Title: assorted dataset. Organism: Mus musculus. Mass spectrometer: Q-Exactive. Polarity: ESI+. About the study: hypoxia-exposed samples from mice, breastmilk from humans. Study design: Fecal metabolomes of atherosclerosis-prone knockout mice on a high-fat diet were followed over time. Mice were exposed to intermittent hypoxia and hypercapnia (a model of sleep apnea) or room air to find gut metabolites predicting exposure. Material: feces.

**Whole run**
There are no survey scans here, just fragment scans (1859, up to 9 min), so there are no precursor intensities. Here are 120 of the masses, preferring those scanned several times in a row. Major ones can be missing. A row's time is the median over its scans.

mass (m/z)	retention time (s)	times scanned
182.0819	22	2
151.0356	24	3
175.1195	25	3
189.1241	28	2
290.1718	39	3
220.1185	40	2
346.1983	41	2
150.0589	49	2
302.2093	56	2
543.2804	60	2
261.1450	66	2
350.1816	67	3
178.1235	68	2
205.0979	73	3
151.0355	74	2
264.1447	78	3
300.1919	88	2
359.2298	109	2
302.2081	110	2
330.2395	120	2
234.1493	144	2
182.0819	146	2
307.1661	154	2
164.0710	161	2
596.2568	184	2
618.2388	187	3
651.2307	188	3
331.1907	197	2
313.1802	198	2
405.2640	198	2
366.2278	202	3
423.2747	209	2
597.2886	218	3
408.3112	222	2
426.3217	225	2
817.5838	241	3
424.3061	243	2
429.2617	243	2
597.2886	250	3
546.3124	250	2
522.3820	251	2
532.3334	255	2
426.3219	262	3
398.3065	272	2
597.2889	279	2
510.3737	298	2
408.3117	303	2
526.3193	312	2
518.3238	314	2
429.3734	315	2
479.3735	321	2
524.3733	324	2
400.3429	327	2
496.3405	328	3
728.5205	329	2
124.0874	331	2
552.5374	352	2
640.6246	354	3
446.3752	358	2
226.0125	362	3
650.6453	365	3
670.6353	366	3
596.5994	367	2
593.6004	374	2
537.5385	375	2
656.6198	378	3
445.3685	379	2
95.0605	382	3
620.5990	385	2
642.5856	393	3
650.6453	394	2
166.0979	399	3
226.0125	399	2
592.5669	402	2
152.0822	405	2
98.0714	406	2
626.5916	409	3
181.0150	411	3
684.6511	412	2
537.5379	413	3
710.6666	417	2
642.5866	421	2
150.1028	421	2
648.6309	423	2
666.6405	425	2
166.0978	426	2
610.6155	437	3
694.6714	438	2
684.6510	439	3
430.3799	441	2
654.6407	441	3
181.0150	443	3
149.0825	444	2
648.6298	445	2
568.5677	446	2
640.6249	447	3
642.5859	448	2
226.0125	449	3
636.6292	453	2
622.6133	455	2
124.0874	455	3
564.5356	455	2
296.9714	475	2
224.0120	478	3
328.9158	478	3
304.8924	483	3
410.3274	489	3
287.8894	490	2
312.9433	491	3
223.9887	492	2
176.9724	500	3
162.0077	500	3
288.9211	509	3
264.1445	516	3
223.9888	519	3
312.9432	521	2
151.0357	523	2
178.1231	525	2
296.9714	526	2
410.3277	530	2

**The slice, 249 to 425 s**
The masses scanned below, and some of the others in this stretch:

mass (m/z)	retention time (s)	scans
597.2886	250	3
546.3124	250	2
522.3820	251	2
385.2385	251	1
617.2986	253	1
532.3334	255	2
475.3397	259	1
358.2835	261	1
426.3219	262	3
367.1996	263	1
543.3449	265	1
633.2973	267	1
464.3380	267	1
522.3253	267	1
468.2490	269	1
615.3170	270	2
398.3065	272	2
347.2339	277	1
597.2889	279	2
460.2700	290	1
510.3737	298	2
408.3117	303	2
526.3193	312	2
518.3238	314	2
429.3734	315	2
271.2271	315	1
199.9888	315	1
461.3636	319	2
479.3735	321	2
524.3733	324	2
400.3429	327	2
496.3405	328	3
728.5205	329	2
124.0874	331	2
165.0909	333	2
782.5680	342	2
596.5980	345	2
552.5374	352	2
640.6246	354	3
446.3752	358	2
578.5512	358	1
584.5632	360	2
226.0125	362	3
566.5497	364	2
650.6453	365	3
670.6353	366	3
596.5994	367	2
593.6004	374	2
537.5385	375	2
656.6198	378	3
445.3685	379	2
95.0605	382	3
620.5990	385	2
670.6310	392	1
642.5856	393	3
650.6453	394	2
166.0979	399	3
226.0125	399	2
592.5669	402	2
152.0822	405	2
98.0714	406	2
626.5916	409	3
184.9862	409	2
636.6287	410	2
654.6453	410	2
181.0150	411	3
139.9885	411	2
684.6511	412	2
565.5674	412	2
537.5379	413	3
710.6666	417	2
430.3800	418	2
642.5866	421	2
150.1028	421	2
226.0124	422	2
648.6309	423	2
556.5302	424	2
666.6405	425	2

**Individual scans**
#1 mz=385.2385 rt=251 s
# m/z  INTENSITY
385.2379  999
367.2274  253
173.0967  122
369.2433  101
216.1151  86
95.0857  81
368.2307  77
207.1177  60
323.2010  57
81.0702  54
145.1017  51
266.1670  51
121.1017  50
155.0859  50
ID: The ion is C24H33O4+.
Peak assignments: m/z 81.0702 C6H9+; m/z 95.0857 C7H11+; m/z 121.1017 C9H13+; m/z 145.1017 C11H13+; m/z 155.0859 C12H11+; m/z 173.0967 C12H13O+; m/z 207.1177 C16H15+; m/z 216.1151 C14H16O2+•; m/z 266.1670 C19H22O+•; m/z 323.2010 C22H27O2+; m/z 367.2274 C24H31O3+; m/z 385.2379 C24H33O4+ (precursor)

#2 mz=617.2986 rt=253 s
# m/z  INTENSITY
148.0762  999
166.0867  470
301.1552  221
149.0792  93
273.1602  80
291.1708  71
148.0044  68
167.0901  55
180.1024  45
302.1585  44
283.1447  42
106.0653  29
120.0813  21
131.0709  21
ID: Tentative composition C34H41N4O7+. This scan alone may not settle the call.
Peak assignments: m/z 148.0762 C9H10NO+; m/z 166.0867 C9H12NO2+; m/z 180.1024 C10H14NO2+; m/z 273.1602 C16H21N2O2+; m/z 283.1447 C17H19N2O2+; m/z 291.1708 C16H23N2O3+; m/z 301.1552 C17H21N2O3+

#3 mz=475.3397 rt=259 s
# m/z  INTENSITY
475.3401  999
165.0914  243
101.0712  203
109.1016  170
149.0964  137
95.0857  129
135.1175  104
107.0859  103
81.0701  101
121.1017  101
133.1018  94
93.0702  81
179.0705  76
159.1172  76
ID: Ion C27H48NaO5+, likely [M+Na]+ of C27H48O5; structure open. Likely class: Steroids and steroid derivatives. This ion alone may not settle the call.
Peak assignments: m/z 81.0701 C6H9+; m/z 93.0702 C7H9+; m/z 95.0857 C7H11+; m/z 107.0859 C8H11+; m/z 109.1016 C8H13+; m/z 121.1017 C9H13+; m/z 133.1018 C10H13+; m/z 135.1175 C10H15+; m/z 149.0964 C10H13O+; m/z 159.1172 C12H15+; m/z 165.0914 C10H13O2+; m/z 179.0705 C10H11O3+; m/z 475.3401 C27H48NaO5+ (precursor)

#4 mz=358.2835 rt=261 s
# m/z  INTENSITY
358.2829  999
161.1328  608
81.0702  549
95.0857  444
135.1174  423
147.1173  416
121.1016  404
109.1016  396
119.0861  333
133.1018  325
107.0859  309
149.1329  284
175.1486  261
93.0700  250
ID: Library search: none. No confident formula. Low-mass fragments fit 161.1328 C12H17+, 149.1329 C11H17+, 147.1173 C11H15+, 135.1174 C10H15+, 133.1018 C10H13+, 121.1016 C9H13+, 119.0861 C9H11+, 109.1016 C8H13+, 107.0859 C8H11+, 95.0857 C7H11+, 93.0700 C7H9+, 81.0702 C6H9+.

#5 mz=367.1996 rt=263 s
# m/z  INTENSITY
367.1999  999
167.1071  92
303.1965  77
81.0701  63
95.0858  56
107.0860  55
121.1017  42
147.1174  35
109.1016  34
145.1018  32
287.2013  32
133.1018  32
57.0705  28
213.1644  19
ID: Ion C20H28N2NaO3+, likely [M+Na]+ of C20H28N2O3; structure open. This ion alone may not settle the call.
Peak assignments: m/z 57.0705 C4H9+; m/z 81.0701 C6H9+; m/z 95.0858 C7H11+; m/z 107.0860 C8H11+; m/z 109.1016 C8H13+; m/z 121.1017 C9H13+; m/z 133.1018 C10H13+; m/z 145.1018 C11H13+; m/z 147.1174 C11H15+; m/z 167.1071 C10H15O2+; m/z 213.1644 C16H21+; m/z 287.2013 C19H27O2+; m/z 303.1965 C19H27O3+; m/z 367.1999 C20H28N2NaO3+ (precursor)

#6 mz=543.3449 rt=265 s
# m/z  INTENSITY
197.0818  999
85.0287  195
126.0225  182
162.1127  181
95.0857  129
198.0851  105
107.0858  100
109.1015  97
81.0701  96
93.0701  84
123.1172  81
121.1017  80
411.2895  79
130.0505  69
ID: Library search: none. Tentative formulas, best first: C31H47N2O6+ 0.64; C28H51N2O6S+ 0.25. Top candidate: [M+NH4]+ of C31H43NO6. Under C31H47N2O6+: assigned product ions: 411.2895 C27H39O3+, 197.0818 C10H13O4+, 162.1127 C7H16NO3+, 130.0505 C5H8NO3+, 123.1172 C9H15+, 121.1017 C9H13+, 109.1015 C8H13+, 107.0858 C8H11+, 95.0857 C7H11+, 93.0701 C7H9+, 85.0287 C4H5O2+, 81.0701 C6H9+.

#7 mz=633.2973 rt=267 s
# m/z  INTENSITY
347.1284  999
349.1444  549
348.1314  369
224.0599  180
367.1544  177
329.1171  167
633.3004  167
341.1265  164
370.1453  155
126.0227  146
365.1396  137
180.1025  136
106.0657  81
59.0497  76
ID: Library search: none. No confident formula. Low-mass fragments fit 106.0657 C7H8N+, 59.0497 C3H7O+.

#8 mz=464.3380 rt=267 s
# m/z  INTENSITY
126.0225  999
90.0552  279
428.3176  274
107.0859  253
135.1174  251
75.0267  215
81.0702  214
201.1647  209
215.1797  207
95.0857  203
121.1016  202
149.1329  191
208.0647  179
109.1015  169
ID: The ion is C27H46NO5+. Likely class: Steroids and steroid derivatives.
Peak assignments: m/z 81.0702 C6H9+; m/z 90.0552 C3H8NO2+; m/z 95.0857 C7H11+; m/z 107.0859 C8H11+; m/z 109.1015 C8H13+; m/z 121.1016 C9H13+; m/z 135.1174 C10H15+; m/z 149.1329 C11H17+; m/z 201.1647 C15H21+; m/z 215.1797 C16H23+; m/z 428.3176 C27H42NO3+

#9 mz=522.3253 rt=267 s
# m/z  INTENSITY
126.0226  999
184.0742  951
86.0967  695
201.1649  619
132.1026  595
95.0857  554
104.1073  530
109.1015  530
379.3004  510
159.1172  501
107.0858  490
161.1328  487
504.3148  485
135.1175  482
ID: Level 4: C29H48NO5S+.
Peak assignments: m/z 86.0967 C5H12N+; m/z 95.0857 C7H11+; m/z 104.1073 C5H14NO+; m/z 107.0858 C8H11+; m/z 109.1015 C8H13+; m/z 126.0226 C2H8NO3S+; m/z 132.1026 C6H14NO2+; m/z 135.1175 C10H15+; m/z 159.1172 C12H15+; m/z 161.1328 C12H17+; m/z 201.1649 C15H21+; m/z 379.3004 C27H39O+; m/z 504.3148 C29H46NO4S+

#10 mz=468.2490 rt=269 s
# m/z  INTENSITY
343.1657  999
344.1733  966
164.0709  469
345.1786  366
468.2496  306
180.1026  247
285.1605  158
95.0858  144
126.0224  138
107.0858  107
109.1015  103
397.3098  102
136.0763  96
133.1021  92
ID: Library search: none. No confident formula. Low-mass fragments fit 136.0763 C8H10NO+, 133.1021 C10H13+, 109.1015 C8H13+, 107.0858 C8H11+, 95.0858 C7H11+.

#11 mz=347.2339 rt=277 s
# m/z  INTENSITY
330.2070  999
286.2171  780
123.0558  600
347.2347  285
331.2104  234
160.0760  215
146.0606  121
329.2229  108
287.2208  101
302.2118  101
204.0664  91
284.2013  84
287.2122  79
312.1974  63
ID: The ion is C20H31N2O3+.
Peak assignments: m/z 123.0558 C6H7N2O+; m/z 146.0606 C9H8NO+; m/z 160.0760 C10H10NO+; m/z 204.0664 C11H10NO3+; m/z 284.2013 C19H26NO+; m/z 286.2171 C19H28NO+; m/z 287.2122 C18H27N2O+; m/z 302.2118 C19H28NO2+; m/z 312.1974 C20H26NO2+; m/z 329.2229 C20H29N2O2+; m/z 330.2070 C20H28NO3+; m/z 347.2347 C20H31N2O3+ (precursor)

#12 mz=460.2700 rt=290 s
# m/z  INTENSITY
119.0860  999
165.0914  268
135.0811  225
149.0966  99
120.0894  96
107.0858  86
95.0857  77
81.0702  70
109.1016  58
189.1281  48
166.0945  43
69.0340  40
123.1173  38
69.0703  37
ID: C25H35N5NaO2+ fits the precursor's mass; [M+Na]+ of C25H35N5O2. Structure not assigned.
Peak assignments: m/z 69.0340 C4H5O+; m/z 81.0702 C6H9+; m/z 95.0857 C7H11+; m/z 107.0858 C8H11+; m/z 109.1016 C8H13+; m/z 119.0860 C9H11+; m/z 135.0811 C9H11O+; m/z 149.0966 C10H13O+; m/z 165.0914 C10H13O2+; m/z 189.1281 C13H17O+

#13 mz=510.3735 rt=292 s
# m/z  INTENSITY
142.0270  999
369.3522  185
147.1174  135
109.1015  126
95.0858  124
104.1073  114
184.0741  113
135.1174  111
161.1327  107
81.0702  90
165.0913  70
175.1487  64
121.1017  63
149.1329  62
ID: The ion is C29H53NO4P+. Likely class: Steroids and steroid derivatives.
Peak assignments: m/z 81.0702 C6H9+; m/z 95.0858 C7H11+; m/z 104.1073 C5H14NO+; m/z 109.1015 C8H13+; m/z 121.1017 C9H13+; m/z 135.1174 C10H15+; m/z 142.0270 C2H9NO4P+; m/z 147.1174 C11H15+; m/z 149.1329 C11H17+; m/z 161.1327 C12H17+; m/z 175.1487 C13H19+; m/z 184.0741 C5H15NO4P+; m/z 369.3522 C27H45+

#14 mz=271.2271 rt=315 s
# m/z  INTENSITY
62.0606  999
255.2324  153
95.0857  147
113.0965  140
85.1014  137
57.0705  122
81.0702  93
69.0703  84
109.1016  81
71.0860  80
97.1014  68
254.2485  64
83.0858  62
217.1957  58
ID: Ion C16H31O3+, likely [M+H]+ of C16H30O3; structure open. Some main peaks are unassigned, so the spectrum may be mixed.

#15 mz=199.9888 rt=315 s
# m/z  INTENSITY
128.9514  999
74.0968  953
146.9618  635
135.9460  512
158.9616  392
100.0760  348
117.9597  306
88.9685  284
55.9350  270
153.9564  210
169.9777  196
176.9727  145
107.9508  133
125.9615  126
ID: Likely inorganic or metal-containing ion.

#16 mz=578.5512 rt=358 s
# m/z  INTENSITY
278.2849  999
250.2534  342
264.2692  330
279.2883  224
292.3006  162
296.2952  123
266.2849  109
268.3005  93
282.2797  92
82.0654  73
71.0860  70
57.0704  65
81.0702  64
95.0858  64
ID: [M+H]+ of Cer 37:2;O2, C37H71NO3 (rule-based lipid annotation).
Peak assignments: m/z 57.0704 C4H9+; m/z 71.0860 C5H11+; m/z 81.0702 C6H9+; m/z 82.0654 C5H8N+; m/z 95.0858 C7H11+; m/z 250.2534 C17H32N+; m/z 264.2692 C18H34N+; m/z 266.2849 C18H36N+; m/z 268.3005 C18H38N+; m/z 278.2849 C19H36N+; m/z 282.2797 C18H36NO+; m/z 292.3006 C20H38N+; m/z 296.2952 C19H38NO+

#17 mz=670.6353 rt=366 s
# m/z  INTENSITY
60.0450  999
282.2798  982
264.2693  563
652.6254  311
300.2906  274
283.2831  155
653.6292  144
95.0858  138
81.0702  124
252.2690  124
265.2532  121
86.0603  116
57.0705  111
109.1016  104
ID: Ion C41H84NO5+, likely [M+H]+ of C41H83NO5; structure open. Likely class: Sphingolipids.
Peak assignments: m/z 57.0705 C4H9+; m/z 60.0450 C2H6NO+; m/z 81.0702 C6H9+; m/z 86.0603 C4H8NO+; m/z 95.0858 C7H11+; m/z 109.1016 C8H13+; m/z 252.2690 C17H34N+; m/z 264.2693 C18H34N+; m/z 265.2532 C18H33O+; m/z 282.2798 C18H36NO+; m/z 300.2906 C18H38NO2+; m/z 652.6254 C41H82NO4+

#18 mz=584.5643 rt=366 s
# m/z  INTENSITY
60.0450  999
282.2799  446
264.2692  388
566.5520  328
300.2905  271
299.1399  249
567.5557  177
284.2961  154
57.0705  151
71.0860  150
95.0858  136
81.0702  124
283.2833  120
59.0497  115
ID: Ion C36H74NO4+, likely [M+H]+ of C36H73NO4; structure open.
Peak assignments: m/z 57.0705 C4H9+; m/z 59.0497 C3H7O+; m/z 60.0450 C2H6NO+; m/z 71.0860 C5H11+; m/z 81.0702 C6H9+; m/z 95.0858 C7H11+; m/z 264.2692 C18H34N+; m/z 282.2799 C18H36NO+; m/z 284.2961 C18H38NO+; m/z 300.2905 C18H38NO2+; m/z 566.5520 C36H72NO3+

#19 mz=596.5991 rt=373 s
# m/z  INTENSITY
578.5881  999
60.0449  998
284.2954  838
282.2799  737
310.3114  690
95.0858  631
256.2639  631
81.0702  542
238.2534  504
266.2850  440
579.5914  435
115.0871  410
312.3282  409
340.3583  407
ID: Ion C38H78NO3+, likely [M+H]+ of C38H77NO3; structure open. Likely class: Sphingolipids.
Peak assignments: m/z 60.0449 C2H6NO+; m/z 81.0702 C6H9+; m/z 95.0858 C7H11+; m/z 238.2534 C16H32N+; m/z 256.2639 C16H34NO+; m/z 266.2850 C18H36N+; m/z 282.2799 C18H36NO+; m/z 284.2954 C18H38NO+; m/z 310.3114 C20H40NO+; m/z 312.3282 C20H42NO+; m/z 340.3583 C22H46NO+; m/z 578.5881 C38H76NO2+

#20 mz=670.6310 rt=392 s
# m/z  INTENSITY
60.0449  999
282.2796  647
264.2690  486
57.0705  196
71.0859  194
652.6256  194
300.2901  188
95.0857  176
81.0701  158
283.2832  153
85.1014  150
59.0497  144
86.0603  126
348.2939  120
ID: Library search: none. No confident formula. Low-mass fragments fit 95.0857 C7H11+, 86.0603 C4H8NO+, 85.1014 C6H13+, 81.0701 C6H9+, 71.0859 C5H11+, 60.0449 C2H6NO+, 59.0497 C3H7O+, 57.0705 C4H9+.

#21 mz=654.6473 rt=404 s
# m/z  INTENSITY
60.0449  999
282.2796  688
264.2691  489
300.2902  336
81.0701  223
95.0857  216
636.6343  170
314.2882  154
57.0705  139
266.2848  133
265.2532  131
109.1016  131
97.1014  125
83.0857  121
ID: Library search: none. No confident formula. Low-mass fragments fit 109.1016 C8H13+, 97.1014 C7H13+, 95.0857 C7H11+, 83.0857 C6H11+, 81.0701 C6H9+, 60.0449 C2H6NO+, 57.0705 C4H9+.

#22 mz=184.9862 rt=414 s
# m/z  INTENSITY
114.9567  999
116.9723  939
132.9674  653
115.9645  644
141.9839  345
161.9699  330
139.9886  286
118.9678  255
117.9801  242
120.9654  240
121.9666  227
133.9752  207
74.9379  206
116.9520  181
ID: Likely inorganic or metal-containing ion.

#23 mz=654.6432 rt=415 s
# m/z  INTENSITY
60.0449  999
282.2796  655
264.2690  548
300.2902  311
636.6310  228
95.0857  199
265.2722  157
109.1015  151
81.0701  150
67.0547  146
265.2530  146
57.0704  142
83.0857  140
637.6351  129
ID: Ion C41H84NO4+, likely [M+H]+ of C41H83NO4; structure open. This scan alone may not settle the call.
Peak assignments: m/z 57.0704 C4H9+; m/z 60.0449 C2H6NO+; m/z 67.0547 C5H7+; m/z 81.0701 C6H9+; m/z 83.0857 C6H11+; m/z 95.0857 C7H11+; m/z 109.1015 C8H13+; m/z 264.2690 C18H34N+; m/z 265.2530 C18H33O+; m/z 282.2796 C18H36NO+; m/z 300.2902 C18H38NO2+; m/z 636.6310 C41H82NO3+

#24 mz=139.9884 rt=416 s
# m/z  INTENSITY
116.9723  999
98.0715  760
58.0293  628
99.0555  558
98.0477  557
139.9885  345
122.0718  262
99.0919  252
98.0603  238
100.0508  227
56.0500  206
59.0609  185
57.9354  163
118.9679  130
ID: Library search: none. No confident formula.

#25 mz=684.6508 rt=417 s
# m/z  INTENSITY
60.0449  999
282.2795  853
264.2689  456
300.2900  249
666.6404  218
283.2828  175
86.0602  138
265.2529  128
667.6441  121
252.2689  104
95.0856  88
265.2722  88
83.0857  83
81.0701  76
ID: The ion is C42H86NO5+. Likely class: Sphingolipids.
Peak assignments: m/z 60.0449 C2H6NO+; m/z 81.0701 C6H9+; m/z 83.0857 C6H11+; m/z 86.0602 C4H8NO+; m/z 95.0856 C7H11+; m/z 252.2689 C17H34N+; m/z 264.2689 C18H34N+; m/z 265.2529 C18H33O+; m/z 282.2795 C18H36NO+; m/z 300.2900 C18H38NO2+; m/z 666.6404 C42H84NO4+

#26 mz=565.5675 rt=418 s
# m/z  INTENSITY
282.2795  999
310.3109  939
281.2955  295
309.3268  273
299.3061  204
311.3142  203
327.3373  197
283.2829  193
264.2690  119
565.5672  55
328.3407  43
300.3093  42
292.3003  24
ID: [M+H]+ of C36H72N2O2; probably N-[2-(hexadecanoylamino)ethyl]octadecanamide, CCCCCCCCCCCCCCCCCC(=O)NCCNC(=O)CCCCCCCCCCCCCCC or a near isomer. Likely class: Fatty Acyls.
Peak assignments: m/z 264.2690 C18H34N+; m/z 281.2955 C18H37N2+; m/z 282.2795 C18H36NO+; m/z 299.3061 C18H39N2O+; m/z 309.3268 C20H41N2+; m/z 310.3109 C20H40NO+; m/z 327.3373 C20H43N2O+; m/z 565.5672 C36H73N2O2+ (precursor)

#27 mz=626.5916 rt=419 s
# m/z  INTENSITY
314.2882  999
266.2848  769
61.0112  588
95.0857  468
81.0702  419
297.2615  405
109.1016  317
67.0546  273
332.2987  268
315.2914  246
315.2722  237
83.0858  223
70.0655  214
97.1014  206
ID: Tentative composition C39H80NO2S+.
Peak assignments: m/z 61.0112 C2H5S+; m/z 67.0546 C5H7+; m/z 70.0655 C4H8N+; m/z 81.0702 C6H9+; m/z 83.0858 C6H11+; m/z 95.0857 C7H11+; m/z 97.1014 C7H13+; m/z 109.1016 C8H13+; m/z 266.2848 C18H36N+; m/z 297.2615 C19H37S+; m/z 314.2882 C19H40NS+; m/z 315.2722 C19H39OS+; m/z 332.2987 C19H42NOS+
Structure candidates for C39H79NO2S [M+H]+, most likely first: 0.12 CCCCCCCCCCCCCCCCCCCC(=O)NC(CSC)C(O)CCCCCCCCCCCCCCC (in silico); 0.88 something else

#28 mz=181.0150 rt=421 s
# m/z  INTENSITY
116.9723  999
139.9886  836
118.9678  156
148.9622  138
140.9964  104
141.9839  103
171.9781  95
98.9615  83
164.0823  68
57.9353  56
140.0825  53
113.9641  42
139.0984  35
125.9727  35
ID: Likely inorganic or metal-containing ion.

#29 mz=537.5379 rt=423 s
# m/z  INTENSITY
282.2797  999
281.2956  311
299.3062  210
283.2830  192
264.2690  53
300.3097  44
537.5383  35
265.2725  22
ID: Tentatively N-[2-(hexadecanoylamino)ethyl]hexadecanamide, CCCCCCCCCCCCCCCC(=O)NCCNC(=O)CCCCCCCCCCCCCCC or a related isomer (C34H68N2O2, [M+H]+). Likely class: Fatty Acyls.
Peak assignments: m/z 264.2690 C18H34N+; m/z 281.2956 C18H37N2+; m/z 282.2797 C18H36NO+; m/z 299.3062 C18H39N2O+; m/z 537.5383 C34H69N2O2+ (precursor)

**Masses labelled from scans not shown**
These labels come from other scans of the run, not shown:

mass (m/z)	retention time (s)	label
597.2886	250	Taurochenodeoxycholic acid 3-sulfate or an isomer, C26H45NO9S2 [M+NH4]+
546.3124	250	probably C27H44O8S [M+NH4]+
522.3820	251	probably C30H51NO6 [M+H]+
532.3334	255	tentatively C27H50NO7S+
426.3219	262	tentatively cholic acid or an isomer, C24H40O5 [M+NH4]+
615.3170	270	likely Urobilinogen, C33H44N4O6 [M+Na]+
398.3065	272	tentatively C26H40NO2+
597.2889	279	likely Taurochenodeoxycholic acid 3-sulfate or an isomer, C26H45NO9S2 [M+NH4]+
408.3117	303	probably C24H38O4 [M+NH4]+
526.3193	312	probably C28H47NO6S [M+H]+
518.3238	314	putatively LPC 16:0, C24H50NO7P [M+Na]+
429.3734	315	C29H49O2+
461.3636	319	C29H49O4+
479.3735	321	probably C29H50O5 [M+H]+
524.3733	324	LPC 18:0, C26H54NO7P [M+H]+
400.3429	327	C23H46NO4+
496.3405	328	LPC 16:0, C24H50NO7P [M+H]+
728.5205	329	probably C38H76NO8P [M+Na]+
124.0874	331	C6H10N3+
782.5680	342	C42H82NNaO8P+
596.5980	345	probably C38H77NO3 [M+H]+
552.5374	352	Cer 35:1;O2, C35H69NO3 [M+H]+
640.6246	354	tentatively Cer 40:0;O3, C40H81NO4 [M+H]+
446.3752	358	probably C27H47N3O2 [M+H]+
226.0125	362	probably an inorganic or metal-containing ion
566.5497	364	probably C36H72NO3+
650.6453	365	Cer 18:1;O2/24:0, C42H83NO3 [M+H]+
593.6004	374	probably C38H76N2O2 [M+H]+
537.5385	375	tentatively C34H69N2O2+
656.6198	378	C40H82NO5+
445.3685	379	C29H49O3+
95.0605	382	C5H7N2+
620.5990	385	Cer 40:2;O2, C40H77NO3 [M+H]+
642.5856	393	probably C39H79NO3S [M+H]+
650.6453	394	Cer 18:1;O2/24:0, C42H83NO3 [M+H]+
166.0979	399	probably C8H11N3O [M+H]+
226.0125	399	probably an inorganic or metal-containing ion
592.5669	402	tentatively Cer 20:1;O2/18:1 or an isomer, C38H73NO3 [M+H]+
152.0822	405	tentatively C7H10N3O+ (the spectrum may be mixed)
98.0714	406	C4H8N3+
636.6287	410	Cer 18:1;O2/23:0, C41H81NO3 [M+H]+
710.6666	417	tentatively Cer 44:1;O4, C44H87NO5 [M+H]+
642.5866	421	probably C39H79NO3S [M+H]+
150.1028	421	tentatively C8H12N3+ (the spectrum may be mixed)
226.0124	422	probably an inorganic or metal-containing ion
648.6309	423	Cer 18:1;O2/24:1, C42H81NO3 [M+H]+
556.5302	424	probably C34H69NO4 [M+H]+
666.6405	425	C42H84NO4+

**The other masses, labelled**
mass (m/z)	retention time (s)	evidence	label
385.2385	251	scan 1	C24H33O4+
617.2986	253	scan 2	tentatively C34H41N4O7+
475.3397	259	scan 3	probably C27H48O5 [M+Na]+
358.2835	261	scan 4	unknown
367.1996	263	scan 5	probably C20H28N2O3 [M+Na]+
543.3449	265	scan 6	unknown
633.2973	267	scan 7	unknown
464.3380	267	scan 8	C27H46NO5+
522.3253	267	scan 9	C29H48NO5S+
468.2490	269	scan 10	unknown
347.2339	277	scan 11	C20H31N2O3+
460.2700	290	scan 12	probably C25H35N5O2 [M+Na]+
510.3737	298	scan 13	C29H53NO4P+
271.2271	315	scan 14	probably C16H30O3 [M+H]+ (the spectrum may be mixed)
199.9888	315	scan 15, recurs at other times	probably an inorganic or metal-containing ion (perhaps background, or a peak's tail)
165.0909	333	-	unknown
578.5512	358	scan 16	Cer 37:2;O2, C37H71NO3 [M+H]+
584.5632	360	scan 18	probably C36H73NO4 [M+H]+
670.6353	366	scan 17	probably C41H83NO5 [M+H]+
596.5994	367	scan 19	probably C38H77NO3 [M+H]+
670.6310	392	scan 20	unknown
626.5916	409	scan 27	tentatively C39H80NO2S+
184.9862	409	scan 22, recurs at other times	probably an inorganic or metal-containing ion (perhaps background, or a peak's tail)
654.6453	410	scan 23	probably C41H83NO4 [M+H]+
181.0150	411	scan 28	probably an inorganic or metal-containing ion
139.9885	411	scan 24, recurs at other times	unknown (perhaps background, or a peak's tail)
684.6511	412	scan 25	C42H86NO5+
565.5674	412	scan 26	likely N-[2-(hexadecanoylamino)ethyl]octadecanamide or an isomer, C36H72N2O2 [M+H]+, usually a lab contaminant
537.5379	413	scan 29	tentatively N-[2-(hexadecanoylamino)ethyl]hexadecanamide or an isomer, C34H68N2O2 [M+H]+, usually a lab contaminant
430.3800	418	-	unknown